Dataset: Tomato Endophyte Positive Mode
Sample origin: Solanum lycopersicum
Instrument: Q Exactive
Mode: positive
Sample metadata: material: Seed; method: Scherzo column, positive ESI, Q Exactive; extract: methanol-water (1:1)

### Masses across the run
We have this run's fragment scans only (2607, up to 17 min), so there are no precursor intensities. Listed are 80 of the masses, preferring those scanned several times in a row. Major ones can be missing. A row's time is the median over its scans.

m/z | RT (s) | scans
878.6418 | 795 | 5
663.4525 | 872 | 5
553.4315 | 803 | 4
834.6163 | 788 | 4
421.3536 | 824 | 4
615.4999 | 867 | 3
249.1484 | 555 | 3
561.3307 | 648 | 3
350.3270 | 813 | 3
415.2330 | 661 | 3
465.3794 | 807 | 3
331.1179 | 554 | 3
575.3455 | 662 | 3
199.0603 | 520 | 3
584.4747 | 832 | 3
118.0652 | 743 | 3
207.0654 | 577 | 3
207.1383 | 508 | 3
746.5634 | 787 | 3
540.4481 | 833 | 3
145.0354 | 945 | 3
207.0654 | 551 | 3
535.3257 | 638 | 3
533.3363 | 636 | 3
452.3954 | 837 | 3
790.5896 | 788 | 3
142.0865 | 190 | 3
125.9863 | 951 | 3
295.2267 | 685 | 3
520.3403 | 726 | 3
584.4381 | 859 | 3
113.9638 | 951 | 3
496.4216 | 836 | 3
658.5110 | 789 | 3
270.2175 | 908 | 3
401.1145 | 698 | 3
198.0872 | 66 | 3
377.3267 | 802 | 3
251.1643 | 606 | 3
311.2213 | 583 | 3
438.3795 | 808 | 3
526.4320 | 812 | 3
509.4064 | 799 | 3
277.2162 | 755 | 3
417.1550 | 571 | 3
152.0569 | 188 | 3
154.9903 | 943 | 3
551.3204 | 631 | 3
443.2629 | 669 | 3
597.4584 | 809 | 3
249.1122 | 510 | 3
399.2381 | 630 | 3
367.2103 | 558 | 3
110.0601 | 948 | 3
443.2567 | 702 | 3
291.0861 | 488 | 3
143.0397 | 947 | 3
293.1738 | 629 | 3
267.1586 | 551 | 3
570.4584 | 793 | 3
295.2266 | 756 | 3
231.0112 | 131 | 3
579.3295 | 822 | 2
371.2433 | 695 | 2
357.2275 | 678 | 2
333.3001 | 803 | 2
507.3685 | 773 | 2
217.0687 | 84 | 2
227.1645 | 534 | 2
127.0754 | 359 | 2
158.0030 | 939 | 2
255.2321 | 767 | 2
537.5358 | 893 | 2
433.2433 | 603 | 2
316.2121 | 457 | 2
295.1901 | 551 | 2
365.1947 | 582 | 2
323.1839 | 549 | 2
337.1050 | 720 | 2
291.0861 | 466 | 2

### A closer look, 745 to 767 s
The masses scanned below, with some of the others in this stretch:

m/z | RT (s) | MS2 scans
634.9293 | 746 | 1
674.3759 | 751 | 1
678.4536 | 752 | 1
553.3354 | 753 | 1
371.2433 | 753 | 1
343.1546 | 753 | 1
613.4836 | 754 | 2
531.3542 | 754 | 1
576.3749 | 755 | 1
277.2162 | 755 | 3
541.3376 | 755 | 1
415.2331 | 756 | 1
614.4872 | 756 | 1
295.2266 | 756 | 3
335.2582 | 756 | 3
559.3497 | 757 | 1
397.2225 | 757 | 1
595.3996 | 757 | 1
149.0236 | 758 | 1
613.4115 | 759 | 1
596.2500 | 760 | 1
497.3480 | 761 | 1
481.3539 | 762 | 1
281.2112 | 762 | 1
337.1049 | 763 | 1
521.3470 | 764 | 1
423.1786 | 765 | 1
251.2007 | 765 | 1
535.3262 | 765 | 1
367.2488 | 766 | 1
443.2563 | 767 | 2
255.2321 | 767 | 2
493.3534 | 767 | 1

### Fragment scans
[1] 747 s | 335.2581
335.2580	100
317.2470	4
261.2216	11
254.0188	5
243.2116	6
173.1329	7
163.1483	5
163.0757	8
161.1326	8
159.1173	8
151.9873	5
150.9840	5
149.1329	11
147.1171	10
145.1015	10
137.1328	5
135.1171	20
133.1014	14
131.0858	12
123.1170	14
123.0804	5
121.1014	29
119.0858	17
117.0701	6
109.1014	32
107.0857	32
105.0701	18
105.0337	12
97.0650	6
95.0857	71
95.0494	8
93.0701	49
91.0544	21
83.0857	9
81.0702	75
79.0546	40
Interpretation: A weak lead: MG 18:3, C21H36O4, [M+H-H2O]+.
Peak assignments: 79.0546 = C6H7+ | 81.0702 = C6H9+ | 83.0857 = C6H11+ | 91.0544 = C7H7+ | 93.0701 = C7H9+ | 95.0494 = C6H7O+ | 95.0857 = C7H11+ | 97.0650 = C6H9O+ | 105.0337 = C7H5O+ | 105.0701 = C8H9+ | 107.0857 = C8H11+ | 109.1014 = C8H13+ | 117.0701 = C9H9+ | 119.0858 = C9H11+ | 121.1014 = C9H13+ | 123.0804 = C8H11O+ | 123.1170 = C9H15+ | 131.0858 = C10H11+ | 133.1014 = C10H13+ | 135.1171 = C10H15+ | 137.1328 = C10H17+ | 145.1015 = C11H13+ | 147.1171 = C11H15+ | 149.1329 = C11H17+ | 159.1173 = C12H15+ | 161.1326 = C12H17+ | 163.0757 = C10H11O2+ | 163.1483 = C12H19+ | 173.1329 = C13H17+ | 243.2116 = C18H27+ | 261.2216 = C18H29O+ | 317.2470 = C21H33O2+ | 335.2580 = precursor

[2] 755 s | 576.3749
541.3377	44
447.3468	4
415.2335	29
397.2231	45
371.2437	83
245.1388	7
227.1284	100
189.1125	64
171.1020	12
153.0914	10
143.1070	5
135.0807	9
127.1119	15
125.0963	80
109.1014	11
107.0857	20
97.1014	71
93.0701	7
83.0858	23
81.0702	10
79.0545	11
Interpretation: Best ion formula, uncertain: C29H54NO10+.
Peak assignments: 79.0545 = C6H7+ | 81.0702 = C6H9+ | 83.0858 = C6H11+ | 93.0701 = C7H9+ | 97.1014 = C7H13+ | 107.0857 = C8H11+ | 109.1014 = C8H13+ | 125.0963 = C8H13O+ | 127.1119 = C8H15O+ | 135.0807 = C9H11O+ | 143.1070 = C8H15O2+ | 153.0914 = C9H13O2+ | 171.1020 = C9H15O3+ | 189.1125 = C9H17O4+ | 227.1284 = C12H19O4+ | 245.1388 = C12H21O5+ | 371.2437 = C20H35O6+ | 415.2335 = C21H35O8+ | 447.3468 = C28H47O4+ | 541.3377 = C29H49O9+

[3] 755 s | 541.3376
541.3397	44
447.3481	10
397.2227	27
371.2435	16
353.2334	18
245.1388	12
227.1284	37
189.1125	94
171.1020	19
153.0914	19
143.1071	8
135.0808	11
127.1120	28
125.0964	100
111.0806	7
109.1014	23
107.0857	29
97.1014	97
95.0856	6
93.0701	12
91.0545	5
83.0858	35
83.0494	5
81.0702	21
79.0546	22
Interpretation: Best ion formula, uncertain: C29H49O9+.
Peak assignments: 79.0546 = C6H7+ | 81.0702 = C6H9+ | 83.0494 = C5H7O+ | 83.0858 = C6H11+ | 91.0545 = C7H7+ | 93.0701 = C7H9+ | 95.0856 = C7H11+ | 97.1014 = C7H13+ | 107.0857 = C8H11+ | 109.1014 = C8H13+ | 111.0806 = C7H11O+ | 125.0964 = C8H13O+ | 127.1120 = C8H15O+ | 135.0808 = C9H11O+ | 143.1071 = C8H15O2+ | 153.0914 = C9H13O2+ | 171.1020 = C9H15O3+ | 189.1125 = C9H17O4+ | 227.1284 = C12H19O4+ | 245.1388 = C12H21O5+ | 353.2334 = C20H33O5+ | 371.2435 = C20H35O6+ | 397.2227 = C21H33O7+ | 541.3397 = precursor

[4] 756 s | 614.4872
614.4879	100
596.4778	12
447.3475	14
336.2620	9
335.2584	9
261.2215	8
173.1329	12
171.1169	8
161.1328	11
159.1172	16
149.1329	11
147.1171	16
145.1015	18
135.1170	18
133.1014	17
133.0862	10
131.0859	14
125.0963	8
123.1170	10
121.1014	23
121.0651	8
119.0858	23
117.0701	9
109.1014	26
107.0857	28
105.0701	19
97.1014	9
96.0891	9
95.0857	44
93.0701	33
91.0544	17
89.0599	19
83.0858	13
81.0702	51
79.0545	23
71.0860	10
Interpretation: Best ion formula, uncertain: C39H65O5+.

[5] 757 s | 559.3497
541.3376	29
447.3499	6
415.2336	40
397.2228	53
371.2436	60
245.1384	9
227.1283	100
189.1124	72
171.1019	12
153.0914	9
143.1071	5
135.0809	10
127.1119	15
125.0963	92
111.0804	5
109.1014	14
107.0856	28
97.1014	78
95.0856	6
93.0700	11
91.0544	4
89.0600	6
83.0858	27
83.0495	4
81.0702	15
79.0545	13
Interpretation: Best ion formula, uncertain: C29H51O10+.
Peak assignments: 79.0545 = C6H7+ | 81.0702 = C6H9+ | 83.0495 = C5H7O+ | 83.0858 = C6H11+ | 89.0600 = C4H9O2+ | 91.0544 = C7H7+ | 93.0700 = C7H9+ | 95.0856 = C7H11+ | 97.1014 = C7H13+ | 107.0856 = C8H11+ | 109.1014 = C8H13+ | 111.0804 = C7H11O+ | 125.0963 = C8H13O+ | 127.1119 = C8H15O+ | 135.0809 = C9H11O+ | 143.1071 = C8H15O2+ | 153.0914 = C9H13O2+ | 171.1019 = C9H15O3+ | 189.1124 = C9H17O4+ | 227.1283 = C12H19O4+ | 245.1384 = C12H21O5+ | 371.2436 = C20H35O6+ | 397.2228 = C21H33O7+ | 415.2336 = C21H35O8+ | 541.3376 = C29H49O9+

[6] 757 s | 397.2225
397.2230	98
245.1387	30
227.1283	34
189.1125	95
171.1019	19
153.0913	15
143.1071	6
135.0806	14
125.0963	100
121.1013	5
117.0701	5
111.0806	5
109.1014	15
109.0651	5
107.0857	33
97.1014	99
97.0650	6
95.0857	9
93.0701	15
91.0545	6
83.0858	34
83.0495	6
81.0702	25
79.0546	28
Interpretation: The ion is C21H33O7+. This ion alone may not settle the call.
Peak assignments: 79.0546 = C6H7+ | 81.0702 = C6H9+ | 83.0495 = C5H7O+ | 83.0858 = C6H11+ | 91.0545 = C7H7+ | 93.0701 = C7H9+ | 95.0857 = C7H11+ | 97.0650 = C6H9O+ | 97.1014 = C7H13+ | 107.0857 = C8H11+ | 109.0651 = C7H9O+ | 109.1014 = C8H13+ | 111.0806 = C7H11O+ | 117.0701 = C9H9+ | 121.1013 = C9H13+ | 125.0963 = C8H13O+ | 135.0806 = C9H11O+ | 143.1071 = C8H15O2+ | 153.0913 = C9H13O2+ | 171.1019 = C9H15O3+ | 189.1125 = C9H17O4+ | 227.1283 = C12H19O4+ | 245.1387 = C12H21O5+ | 397.2230 = precursor

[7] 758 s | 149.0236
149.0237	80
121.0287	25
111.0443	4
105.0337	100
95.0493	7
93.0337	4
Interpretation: The ion is C8H5O3+. This scan alone may not settle the call.
Peak assignments: 93.0337 = C6H5O+ | 105.0337 = C7H5O+ | 121.0287 = C7H5O2+ | 149.0237 = precursor

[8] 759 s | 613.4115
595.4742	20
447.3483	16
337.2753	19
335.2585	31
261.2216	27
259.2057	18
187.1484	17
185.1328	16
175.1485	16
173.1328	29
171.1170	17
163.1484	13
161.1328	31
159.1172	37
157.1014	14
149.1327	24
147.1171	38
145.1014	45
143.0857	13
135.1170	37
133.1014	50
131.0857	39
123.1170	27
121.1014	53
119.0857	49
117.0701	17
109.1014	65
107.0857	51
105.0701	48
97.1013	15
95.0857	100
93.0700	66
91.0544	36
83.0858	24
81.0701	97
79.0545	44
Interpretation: Best ion formula, uncertain: C37H57O7+. This ion alone may not settle the call.
Peak assignments: 79.0545 = C6H7+ | 81.0701 = C6H9+ | 83.0858 = C6H11+ | 91.0544 = C7H7+ | 93.0700 = C7H9+ | 95.0857 = C7H11+ | 97.1013 = C7H13+ | 105.0701 = C8H9+ | 107.0857 = C8H11+ | 109.1014 = C8H13+ | 117.0701 = C9H9+ | 119.0857 = C9H11+ | 121.1014 = C9H13+ | 123.1170 = C9H15+ | 131.0857 = C10H11+ | 133.1014 = C10H13+ | 135.1170 = C10H15+ | 143.0857 = C11H11+ | 145.1014 = C11H13+ | 147.1171 = C11H15+ | 149.1327 = C11H17+ | 157.1014 = C12H13+ | 159.1172 = C12H15+ | 161.1328 = C12H17+ | 163.1484 = C12H19+ | 171.1170 = C13H15+ | 173.1328 = C13H17+ | 175.1485 = C13H19+ | 185.1328 = C14H17+ | 187.1484 = C14H19+ | 259.2057 = C18H27O+ | 261.2216 = C18H29O+ | 335.2585 = C21H35O3+ | 337.2753 = C21H37O3+ | 447.3483 = C28H47O4+

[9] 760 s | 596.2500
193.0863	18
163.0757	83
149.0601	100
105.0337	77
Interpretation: C32H38NO10+; most likely C32H34O10 as [M+NH4]+. No structure assigned.
Peak assignments: 105.0337 = C7H5O+ | 149.0601 = C9H9O2+ | 163.0757 = C10H11O2+ | 193.0863 = C11H13O3+

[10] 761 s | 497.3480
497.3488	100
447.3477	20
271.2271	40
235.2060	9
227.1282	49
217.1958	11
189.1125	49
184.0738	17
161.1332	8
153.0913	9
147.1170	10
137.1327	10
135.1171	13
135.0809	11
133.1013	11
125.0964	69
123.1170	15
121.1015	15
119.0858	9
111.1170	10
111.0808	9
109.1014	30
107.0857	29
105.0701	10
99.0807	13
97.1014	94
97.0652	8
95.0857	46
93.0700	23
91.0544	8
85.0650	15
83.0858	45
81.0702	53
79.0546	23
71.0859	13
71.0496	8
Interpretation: Candidate ion formulas, none certain: C28H49O7+ 0.87. The first would be C28H48O7 as [M+H]+. Assuming C28H49O7+: peaks explained: 271.2271 C16H31O3+, 235.2060 C16H27O+, 227.1282 C12H19O4+, 217.1958 C16H25+, 189.1125 C9H17O4+, 161.1332 C12H17+, 153.0913 C9H13O2+, 147.1170 C11H15+, 137.1327 C10H17+, 135.1171 C10H15+, 135.0809 C9H11O+, 133.1013 C10H13+, 125.0964 C8H13O+, 123.1170 C9H15+, 121.1015 C9H13+, 119.0858 C9H11+, 111.1170 C8H15+, 111.0808 C7H11O+, 109.1014 C8H13+, 107.0857 C8H11+, 105.0701 C8H9+, 99.0807 C6H11O+, 97.1014 C7H13+, 97.0652 C6H9O+, 95.0857 C7H11+, 93.0700 C7H9+, 91.0544 C7H7+, 85.0650 C5H9O+, 83.0858 C6H11+, 81.0702 C6H9+, 79.0546 C6H7+, 71.0859 C5H11+, 71.0496 C4H7O+.

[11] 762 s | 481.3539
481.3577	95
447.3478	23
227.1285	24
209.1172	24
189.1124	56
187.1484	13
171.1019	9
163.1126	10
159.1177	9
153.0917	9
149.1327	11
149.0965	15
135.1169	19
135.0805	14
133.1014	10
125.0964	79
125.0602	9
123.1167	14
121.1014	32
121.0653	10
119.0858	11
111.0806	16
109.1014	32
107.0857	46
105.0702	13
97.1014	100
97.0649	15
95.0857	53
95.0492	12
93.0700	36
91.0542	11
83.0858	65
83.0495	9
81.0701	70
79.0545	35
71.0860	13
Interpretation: Candidate ion formulas, none certain: C28H49O6+ 0.64. The first would be C28H48O6 as [M+H]+. Assuming C28H49O6+: peaks explained: 227.1285 C12H19O4+, 209.1172 C12H17O3+, 189.1124 C9H17O4+, 187.1484 C14H19+, 171.1019 C9H15O3+, 163.1126 C11H15O+, 159.1177 C12H15+, 153.0917 C9H13O2+, 149.1327 C11H17+, 149.0965 C10H13O+, 135.1169 C10H15+, 135.0805 C9H11O+, 133.1014 C10H13+, 125.0964 C8H13O+, 125.0602 C7H9O2+, 123.1167 C9H15+, 121.1014 C9H13+, 121.0653 C8H9O+, 119.0858 C9H11+, 111.0806 C7H11O+, 109.1014 C8H13+, 107.0857 C8H11+, 105.0702 C8H9+, 97.1014 C7H13+, 97.0649 C6H9O+, 95.0857 C7H11+, 95.0492 C6H7O+, 93.0700 C7H9+, 91.0542 C7H7+, 83.0858 C6H11+, 83.0495 C5H7O+, 81.0701 C6H9+, 79.0545 C6H7+, 71.0860 C5H11+. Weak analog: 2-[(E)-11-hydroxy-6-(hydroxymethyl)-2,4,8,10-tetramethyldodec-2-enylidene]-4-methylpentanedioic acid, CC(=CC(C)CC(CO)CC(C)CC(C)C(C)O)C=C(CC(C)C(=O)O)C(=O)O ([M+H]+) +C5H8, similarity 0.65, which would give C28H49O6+.

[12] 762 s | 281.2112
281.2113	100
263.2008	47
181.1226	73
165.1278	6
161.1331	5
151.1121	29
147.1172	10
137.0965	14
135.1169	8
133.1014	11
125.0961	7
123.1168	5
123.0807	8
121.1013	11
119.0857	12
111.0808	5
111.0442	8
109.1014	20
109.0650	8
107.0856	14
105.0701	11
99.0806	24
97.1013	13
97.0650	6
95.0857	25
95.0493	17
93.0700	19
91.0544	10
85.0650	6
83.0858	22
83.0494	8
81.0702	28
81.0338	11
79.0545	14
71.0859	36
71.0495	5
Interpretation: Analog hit: FA 18:3;O | [M+H]+ | delta -14.0157 | -CH2. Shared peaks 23, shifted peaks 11. So [M+H]+ of C17H28O3. The link is tentative.
Peak assignments: 71.0495 = C4H7O+ | 71.0859 = C5H11+ | 79.0545 = C6H7+ | 81.0338 = C5H5O+ | 81.0702 = C6H9+ | 83.0494 = C5H7O+ | 83.0858 = C6H11+ | 85.0650 = C5H9O+ | 91.0544 = C7H7+ | 93.0700 = C7H9+ | 95.0493 = C6H7O+ | 95.0857 = C7H11+ | 97.0650 = C6H9O+ | 97.1013 = C7H13+ | 99.0806 = C6H11O+ | 105.0701 = C8H9+ | 107.0856 = C8H11+ | 109.0650 = C7H9O+ | 109.1014 = C8H13+ | 111.0808 = C7H11O+ | 119.0857 = C9H11+ | 121.1013 = C9H13+ | 123.0807 = C8H11O+ | 123.1168 = C9H15+ | 125.0961 = C8H13O+ | 133.1014 = C10H13+ | 135.1169 = C10H15+ | 137.0965 = C9H13O+ | 147.1172 = C11H15+ | 151.1121 = C10H15O+ | 161.1331 = C12H17+ | 165.1278 = C11H17O+ | 263.2008 = C17H27O2+ | 281.2113 = precursor

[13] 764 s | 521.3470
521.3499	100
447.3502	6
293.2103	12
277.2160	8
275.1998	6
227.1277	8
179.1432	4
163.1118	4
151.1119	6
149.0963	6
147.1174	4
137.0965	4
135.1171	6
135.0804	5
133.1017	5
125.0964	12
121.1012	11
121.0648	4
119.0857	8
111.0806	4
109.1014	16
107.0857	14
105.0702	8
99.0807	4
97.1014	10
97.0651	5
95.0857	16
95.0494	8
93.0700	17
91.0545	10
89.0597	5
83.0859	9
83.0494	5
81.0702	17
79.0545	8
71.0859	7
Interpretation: Candidate ion formulas, none certain: C30H49O7+ 0.76. The first would be C30H48O7 as [M+H]+. Assuming C30H49O7+: fragment formulas: 277.2160 C18H29O2+, 227.1277 C12H19O4+, 179.1432 C12H19O+, 163.1118 C11H15O+, 151.1119 C10H15O+, 149.0963 C10H13O+, 147.1174 C11H15+, 137.0965 C9H13O+, 135.1171 C10H15+, 135.0804 C9H11O+, 133.1017 C10H13+, 125.0964 C8H13O+, 121.1012 C9H13+, 121.0648 C8H9O+, 119.0857 C9H11+, 111.0806 C7H11O+, 109.1014 C8H13+, 107.0857 C8H11+, 105.0702 C8H9+, 99.0807 C6H11O+, 97.1014 C7H13+, 97.0651 C6H9O+, 95.0857 C7H11+, 95.0494 C6H7O+, 93.0700 C7H9+, 91.0545 C7H7+, 83.0859 C6H11+, 83.0494 C5H7O+, 81.0702 C6H9+, 79.0545 C6H7+, 71.0859 C5H11+. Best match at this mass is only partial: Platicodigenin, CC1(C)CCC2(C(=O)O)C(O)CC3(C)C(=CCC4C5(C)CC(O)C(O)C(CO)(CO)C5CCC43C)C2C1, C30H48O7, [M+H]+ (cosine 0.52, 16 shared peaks). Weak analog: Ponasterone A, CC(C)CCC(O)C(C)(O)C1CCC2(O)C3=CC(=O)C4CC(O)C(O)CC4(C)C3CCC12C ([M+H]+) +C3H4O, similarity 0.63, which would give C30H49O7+.

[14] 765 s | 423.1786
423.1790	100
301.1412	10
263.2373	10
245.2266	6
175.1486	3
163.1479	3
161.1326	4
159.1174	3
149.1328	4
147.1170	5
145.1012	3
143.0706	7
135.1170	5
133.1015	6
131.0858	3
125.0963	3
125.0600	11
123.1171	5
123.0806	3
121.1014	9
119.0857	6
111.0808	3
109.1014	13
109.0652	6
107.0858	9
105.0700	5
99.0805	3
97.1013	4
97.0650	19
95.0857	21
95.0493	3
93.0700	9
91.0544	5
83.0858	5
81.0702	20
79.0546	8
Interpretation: Best ion formula, uncertain: C25H27O6+. This scan alone may not settle the call.
Peak assignments: 79.0546 = C6H7+ | 81.0702 = C6H9+ | 83.0858 = C6H11+ | 91.0544 = C7H7+ | 93.0700 = C7H9+ | 95.0493 = C6H7O+ | 95.0857 = C7H11+ | 97.0650 = C6H9O+ | 97.1013 = C7H13+ | 99.0805 = C6H11O+ | 105.0700 = C8H9+ | 107.0858 = C8H11+ | 109.0652 = C7H9O+ | 109.1014 = C8H13+ | 111.0808 = C7H11O+ | 119.0857 = C9H11+ | 121.1014 = C9H13+ | 123.0806 = C8H11O+ | 123.1171 = C9H15+ | 125.0600 = C7H9O2+ | 125.0963 = C8H13O+ | 131.0858 = C10H11+ | 133.1015 = C10H13+ | 135.1170 = C10H15+ | 143.0706 = C7H11O3+ | 145.1012 = C11H13+ | 147.1170 = C11H15+ | 149.1328 = C11H17+ | 159.1174 = C12H15+ | 161.1326 = C12H17+ | 163.1479 = C12H19+ | 175.1486 = C13H19+ | 423.1790 = precursor

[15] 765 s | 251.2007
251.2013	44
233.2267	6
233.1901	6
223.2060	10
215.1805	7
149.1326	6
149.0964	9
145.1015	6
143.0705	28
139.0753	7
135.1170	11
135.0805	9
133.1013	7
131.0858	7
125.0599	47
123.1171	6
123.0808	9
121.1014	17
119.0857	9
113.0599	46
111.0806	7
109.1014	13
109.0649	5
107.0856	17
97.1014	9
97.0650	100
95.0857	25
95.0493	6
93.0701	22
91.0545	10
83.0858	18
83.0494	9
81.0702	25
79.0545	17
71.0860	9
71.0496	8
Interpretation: The ion is C16H27O2+.
Peak assignments: 71.0496 = C4H7O+ | 71.0860 = C5H11+ | 79.0545 = C6H7+ | 81.0702 = C6H9+ | 83.0494 = C5H7O+ | 83.0858 = C6H11+ | 91.0545 = C7H7+ | 93.0701 = C7H9+ | 95.0493 = C6H7O+ | 95.0857 = C7H11+ | 97.0650 = C6H9O+ | 97.1014 = C7H13+ | 107.0856 = C8H11+ | 109.0649 = C7H9O+ | 109.1014 = C8H13+ | 111.0806 = C7H11O+ | 113.0599 = C6H9O2+ | 119.0857 = C9H11+ | 121.1014 = C9H13+ | 123.0808 = C8H11O+ | 123.1171 = C9H15+ | 125.0599 = C7H9O2+ | 131.0858 = C10H11+ | 133.1013 = C10H13+ | 135.0805 = C9H11O+ | 135.1170 = C10H15+ | 139.0753 = C8H11O2+ | 149.0964 = C10H13O+ | 149.1326 = C11H17+ | 215.1805 = C16H23+ | 223.2060 = C15H27O+ | 233.1901 = C16H25O+ | 251.2013 = precursor

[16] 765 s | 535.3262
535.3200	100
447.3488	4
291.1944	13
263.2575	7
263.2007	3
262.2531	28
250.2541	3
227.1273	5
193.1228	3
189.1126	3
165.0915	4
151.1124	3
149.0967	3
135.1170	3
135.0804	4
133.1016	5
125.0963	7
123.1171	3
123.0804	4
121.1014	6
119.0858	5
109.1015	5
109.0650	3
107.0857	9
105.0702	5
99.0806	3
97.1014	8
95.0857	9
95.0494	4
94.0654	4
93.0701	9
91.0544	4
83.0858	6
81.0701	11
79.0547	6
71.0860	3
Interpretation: Low-mass fragments fit 165.0915 C10H13O2+, 151.1124 C10H15O+, 149.0967 C10H13O+, 135.1170 C10H15+, 135.0804 C9H11O+, 133.1016 C10H13+, 125.0963 C8H13O+, 123.1171 C9H15+, 123.0804 C8H11O+, 121.1014 C9H13+, 119.0858 C9H11+, 109.1015 C8H13+, 109.0650 C7H9O+, 107.0857 C8H11+, 105.0702 C8H9+, 99.0806 C6H11O+, 97.1014 C7H13+, 95.0857 C7H11+, 95.0494 C6H7O+, 94.0654 C6H8N+, 93.0701 C7H9+, 91.0544 C7H7+, 83.0858 C6H11+, 81.0701 C6H9+, 79.0547 C6H7+, 71.0860 C5H11+. Often a marker: 91.0544 (benzyl or tropylium); isomers are possible.

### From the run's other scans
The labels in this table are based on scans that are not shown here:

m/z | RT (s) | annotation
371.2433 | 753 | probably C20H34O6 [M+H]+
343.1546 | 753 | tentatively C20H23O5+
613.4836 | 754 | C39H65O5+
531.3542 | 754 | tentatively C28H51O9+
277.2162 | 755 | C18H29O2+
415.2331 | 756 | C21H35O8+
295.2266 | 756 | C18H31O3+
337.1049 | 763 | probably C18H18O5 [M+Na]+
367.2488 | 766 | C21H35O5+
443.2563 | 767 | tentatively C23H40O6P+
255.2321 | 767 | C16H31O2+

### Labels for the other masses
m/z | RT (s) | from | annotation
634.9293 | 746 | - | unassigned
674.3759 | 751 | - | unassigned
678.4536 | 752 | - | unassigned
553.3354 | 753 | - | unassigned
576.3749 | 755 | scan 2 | tentatively C29H54NO10+
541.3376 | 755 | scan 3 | tentatively C29H49O9+
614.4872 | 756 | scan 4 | perhaps an isotope peak of C39H65O5+
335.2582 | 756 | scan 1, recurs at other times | tentatively MG 18:3, C21H36O4 [M+H-H2O]+ (perhaps background, or a peak's tail)
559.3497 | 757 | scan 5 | tentatively C29H51O10+
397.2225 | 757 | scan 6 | probably C21H33O7+
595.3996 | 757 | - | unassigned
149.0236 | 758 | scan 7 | probably C8H5O3+
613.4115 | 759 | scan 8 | tentatively C37H57O7+
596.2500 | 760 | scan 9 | probably C32H34O10 [M+NH4]+
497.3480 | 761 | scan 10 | unassigned
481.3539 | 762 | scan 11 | unassigned
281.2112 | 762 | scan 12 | probably C17H28O3 [M+H]+
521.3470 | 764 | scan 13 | unassigned
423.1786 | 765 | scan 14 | tentatively C25H27O6+
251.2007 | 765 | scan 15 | C16H27O2+
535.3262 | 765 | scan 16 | unassigned
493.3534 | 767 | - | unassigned